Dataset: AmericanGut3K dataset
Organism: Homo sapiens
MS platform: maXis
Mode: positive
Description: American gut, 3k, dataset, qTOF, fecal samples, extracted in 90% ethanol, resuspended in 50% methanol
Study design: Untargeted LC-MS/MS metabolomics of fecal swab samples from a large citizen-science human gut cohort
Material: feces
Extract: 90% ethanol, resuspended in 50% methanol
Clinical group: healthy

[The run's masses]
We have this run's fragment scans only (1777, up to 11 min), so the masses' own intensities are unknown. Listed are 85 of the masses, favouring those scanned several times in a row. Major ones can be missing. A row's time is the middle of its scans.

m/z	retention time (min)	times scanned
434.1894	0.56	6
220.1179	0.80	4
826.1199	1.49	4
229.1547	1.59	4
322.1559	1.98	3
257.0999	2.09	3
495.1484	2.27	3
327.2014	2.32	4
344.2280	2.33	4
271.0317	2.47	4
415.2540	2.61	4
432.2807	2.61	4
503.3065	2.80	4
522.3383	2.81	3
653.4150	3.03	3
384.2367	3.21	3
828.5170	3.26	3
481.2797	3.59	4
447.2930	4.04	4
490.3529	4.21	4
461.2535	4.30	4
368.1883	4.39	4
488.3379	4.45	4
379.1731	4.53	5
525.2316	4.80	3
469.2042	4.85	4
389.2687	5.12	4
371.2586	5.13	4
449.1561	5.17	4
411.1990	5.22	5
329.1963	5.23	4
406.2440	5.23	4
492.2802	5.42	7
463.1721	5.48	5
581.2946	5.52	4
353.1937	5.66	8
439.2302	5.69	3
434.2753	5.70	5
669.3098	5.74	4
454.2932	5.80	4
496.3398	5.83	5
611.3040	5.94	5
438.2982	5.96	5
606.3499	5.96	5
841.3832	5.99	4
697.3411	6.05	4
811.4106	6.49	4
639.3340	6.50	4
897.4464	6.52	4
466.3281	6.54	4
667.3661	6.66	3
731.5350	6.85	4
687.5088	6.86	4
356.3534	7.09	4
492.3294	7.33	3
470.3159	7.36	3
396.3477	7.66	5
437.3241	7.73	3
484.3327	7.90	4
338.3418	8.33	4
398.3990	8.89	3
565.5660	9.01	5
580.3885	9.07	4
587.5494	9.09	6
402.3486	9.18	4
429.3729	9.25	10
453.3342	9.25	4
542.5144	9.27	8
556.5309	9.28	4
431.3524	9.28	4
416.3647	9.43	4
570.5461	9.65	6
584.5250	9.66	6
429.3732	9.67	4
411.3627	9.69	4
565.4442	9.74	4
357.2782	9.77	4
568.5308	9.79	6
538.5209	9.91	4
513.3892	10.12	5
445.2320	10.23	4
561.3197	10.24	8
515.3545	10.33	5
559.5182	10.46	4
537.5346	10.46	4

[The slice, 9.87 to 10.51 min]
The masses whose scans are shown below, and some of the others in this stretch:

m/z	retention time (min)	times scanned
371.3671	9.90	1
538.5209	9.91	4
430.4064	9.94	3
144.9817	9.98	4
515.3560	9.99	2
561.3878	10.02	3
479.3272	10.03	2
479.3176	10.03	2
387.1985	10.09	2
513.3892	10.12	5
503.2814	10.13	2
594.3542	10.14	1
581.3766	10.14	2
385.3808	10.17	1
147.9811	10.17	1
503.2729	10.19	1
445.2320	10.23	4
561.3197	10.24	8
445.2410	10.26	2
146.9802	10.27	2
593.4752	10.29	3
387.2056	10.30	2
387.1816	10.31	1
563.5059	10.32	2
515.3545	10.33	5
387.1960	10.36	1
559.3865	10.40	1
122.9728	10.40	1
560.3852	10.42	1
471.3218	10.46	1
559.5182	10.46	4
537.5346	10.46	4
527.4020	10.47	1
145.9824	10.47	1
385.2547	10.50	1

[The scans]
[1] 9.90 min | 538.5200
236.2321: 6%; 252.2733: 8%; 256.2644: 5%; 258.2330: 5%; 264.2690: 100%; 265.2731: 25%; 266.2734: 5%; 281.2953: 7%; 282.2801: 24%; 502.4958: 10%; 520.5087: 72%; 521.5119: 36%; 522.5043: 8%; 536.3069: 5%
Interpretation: Cer 18:1;O2/16:0, C34H67NO3, [M+H]+; ceramide by its class-specific fragments.
Peak assignments: m/z 256.2644 C16H34NO+; m/z 264.2690 C18H34N+; m/z 282.2801 C18H36NO+; m/z 502.4958 C34H64NO+ (2 H2O lost); m/z 520.5087 C34H66NO2+ (H2O lost)

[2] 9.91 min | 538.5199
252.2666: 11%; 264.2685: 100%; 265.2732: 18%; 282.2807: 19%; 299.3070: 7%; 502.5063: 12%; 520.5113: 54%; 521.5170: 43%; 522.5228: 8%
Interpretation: Level 3: Cer 18:1;O2/16:0 | C34H67NO3 | [M+H]+. Double-bond positions are not determined.
Peak assignments: m/z 252.2666 C17H34N+; m/z 264.2685 C18H34N+

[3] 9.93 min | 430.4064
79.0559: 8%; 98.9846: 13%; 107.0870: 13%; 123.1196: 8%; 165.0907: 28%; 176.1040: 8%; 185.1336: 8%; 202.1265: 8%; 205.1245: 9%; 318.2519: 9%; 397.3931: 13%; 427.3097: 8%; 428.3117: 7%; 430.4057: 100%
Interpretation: Tentative composition C29H52NO+. This scan alone may not settle the call.

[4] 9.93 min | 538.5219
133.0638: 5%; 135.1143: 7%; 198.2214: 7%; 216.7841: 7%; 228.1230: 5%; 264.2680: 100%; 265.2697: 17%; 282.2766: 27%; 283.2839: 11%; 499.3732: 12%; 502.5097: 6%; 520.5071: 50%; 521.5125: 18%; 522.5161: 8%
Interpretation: [M+H]+ of Cer 18:1;O2/16:0, C34H67NO3 (rule-based lipid annotation).
Peak assignments: m/z 133.0638 C9H9O+; m/z 198.2214 C13H28N+; m/z 264.2680 C18H34N+; m/z 520.5071 C34H66NO2+ (H2O lost)

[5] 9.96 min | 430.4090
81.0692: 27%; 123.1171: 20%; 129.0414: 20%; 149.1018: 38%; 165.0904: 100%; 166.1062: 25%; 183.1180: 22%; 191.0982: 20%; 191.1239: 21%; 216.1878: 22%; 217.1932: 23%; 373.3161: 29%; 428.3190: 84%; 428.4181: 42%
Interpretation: Small ions: 123.1171 C9H15+, 81.0692 C6H9+.

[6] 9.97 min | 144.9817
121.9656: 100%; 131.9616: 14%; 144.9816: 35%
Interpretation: Likely inorganic or metal-containing ion.

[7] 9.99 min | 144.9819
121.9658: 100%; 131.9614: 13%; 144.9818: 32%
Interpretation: Likely inorganic or metal-containing ion.

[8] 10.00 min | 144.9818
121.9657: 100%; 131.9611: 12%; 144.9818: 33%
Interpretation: Likely inorganic or metal-containing ion.

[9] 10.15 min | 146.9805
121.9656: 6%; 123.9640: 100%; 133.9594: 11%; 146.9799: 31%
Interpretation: Likely inorganic or metal-containing ion.

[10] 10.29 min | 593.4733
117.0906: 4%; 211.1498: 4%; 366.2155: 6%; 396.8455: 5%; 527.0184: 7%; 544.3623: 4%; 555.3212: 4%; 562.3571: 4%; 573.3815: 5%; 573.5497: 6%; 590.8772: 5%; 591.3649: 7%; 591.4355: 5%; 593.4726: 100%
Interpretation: Tentative composition C36H65O6+. This scan alone may not settle the call.

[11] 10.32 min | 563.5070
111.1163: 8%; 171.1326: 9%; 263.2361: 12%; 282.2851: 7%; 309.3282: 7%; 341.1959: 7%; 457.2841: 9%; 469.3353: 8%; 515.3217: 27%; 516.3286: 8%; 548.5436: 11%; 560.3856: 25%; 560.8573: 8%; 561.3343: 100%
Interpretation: Composition C36H67O4+; not identified further. This scan alone may not settle the call. Much of the strong signal is not assigned to this ion.

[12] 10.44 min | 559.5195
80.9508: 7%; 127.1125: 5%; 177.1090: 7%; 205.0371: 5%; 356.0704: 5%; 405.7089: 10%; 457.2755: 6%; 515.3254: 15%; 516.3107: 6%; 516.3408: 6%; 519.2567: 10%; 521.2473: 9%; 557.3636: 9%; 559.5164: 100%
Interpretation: Tentative composition C34H68N2NaO2+. Another ion of the same compound would help confirm this.

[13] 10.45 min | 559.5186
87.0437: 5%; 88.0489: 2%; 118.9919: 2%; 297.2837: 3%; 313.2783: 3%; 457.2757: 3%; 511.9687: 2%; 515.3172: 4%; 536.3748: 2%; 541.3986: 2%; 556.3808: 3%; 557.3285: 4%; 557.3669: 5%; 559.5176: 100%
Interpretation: Tentative composition C34H68N2NaO2+. Another ion of the same compound would help confirm this.

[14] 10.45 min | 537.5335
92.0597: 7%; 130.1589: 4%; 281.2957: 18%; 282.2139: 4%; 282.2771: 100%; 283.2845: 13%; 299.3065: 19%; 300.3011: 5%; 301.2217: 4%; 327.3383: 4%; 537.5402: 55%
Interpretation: Candidate ion formulas, none certain: C34H69N2O2+, score 0.26.

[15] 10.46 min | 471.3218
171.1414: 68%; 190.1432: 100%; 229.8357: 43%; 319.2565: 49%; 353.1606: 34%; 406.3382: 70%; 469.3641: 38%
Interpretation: Tentative composition C28H43N2O4+.

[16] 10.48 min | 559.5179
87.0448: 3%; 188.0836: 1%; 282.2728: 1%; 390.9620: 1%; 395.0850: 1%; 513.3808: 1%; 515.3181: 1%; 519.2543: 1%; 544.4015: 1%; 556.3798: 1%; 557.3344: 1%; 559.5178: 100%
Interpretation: Tentative composition C34H68N2NaO2+. Another ion of the same compound would help confirm this.

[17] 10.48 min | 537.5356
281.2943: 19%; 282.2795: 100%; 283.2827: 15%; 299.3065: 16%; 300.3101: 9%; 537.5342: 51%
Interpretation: Ion C34H69N2O2+, likely [M+H]+ of C34H68N2O2; structure open. This scan alone may not settle the call.
Structure candidates for C34H68N2O2 [M+H]+, most likely first: N-[2-(hexadecanoylamino)ethyl]hexadecanamide, CCCCCCCCCCCCCCCC(=O)NCCNC(=O)CCCCCCCCCCCCCCC 45%; not listed 55%
Peak assignments: m/z 281.2943 C18H37N2+; m/z 282.2795 C18H36NO+; m/z 299.3065 C18H39N2O+; m/z 537.5342 precursor

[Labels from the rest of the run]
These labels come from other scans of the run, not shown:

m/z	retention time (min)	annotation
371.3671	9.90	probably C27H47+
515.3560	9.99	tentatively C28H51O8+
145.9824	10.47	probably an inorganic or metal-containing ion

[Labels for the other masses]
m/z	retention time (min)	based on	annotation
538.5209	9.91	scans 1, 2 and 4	Cer 18:1;O2/16:0, C34H67NO3 [M+H]+
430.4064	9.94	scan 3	tentatively C29H52NO+
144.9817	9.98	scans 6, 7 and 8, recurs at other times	probably an inorganic or metal-containing ion (perhaps background, or a peak's tail)
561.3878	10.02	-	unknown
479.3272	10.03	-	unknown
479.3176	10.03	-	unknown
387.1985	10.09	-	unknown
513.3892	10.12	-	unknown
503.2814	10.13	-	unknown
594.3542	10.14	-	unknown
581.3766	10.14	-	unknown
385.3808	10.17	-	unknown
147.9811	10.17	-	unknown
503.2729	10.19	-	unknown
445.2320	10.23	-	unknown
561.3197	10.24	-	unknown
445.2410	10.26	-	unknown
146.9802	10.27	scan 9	probably an inorganic or metal-containing ion
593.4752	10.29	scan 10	tentatively C36H65O6+
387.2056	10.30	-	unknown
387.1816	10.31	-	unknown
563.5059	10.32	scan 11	probably C36H67O4+ (the spectrum may be mixed)
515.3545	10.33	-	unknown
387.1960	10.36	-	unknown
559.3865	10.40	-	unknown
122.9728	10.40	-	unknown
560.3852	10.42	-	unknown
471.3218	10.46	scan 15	tentatively C28H43N2O4+
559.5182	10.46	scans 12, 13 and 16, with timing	probably [M+Na]+ of the molecule that gives 537.5346 (C34H68N2O2)
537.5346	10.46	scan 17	probably C34H68N2O2 [M+H]+
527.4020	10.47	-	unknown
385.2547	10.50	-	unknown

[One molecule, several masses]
- At 10.46 min, 2 masses probably come from one molecule, C34H68N2O2: 537.5346 [M+H]+ and 559.5182 [M+Na]+.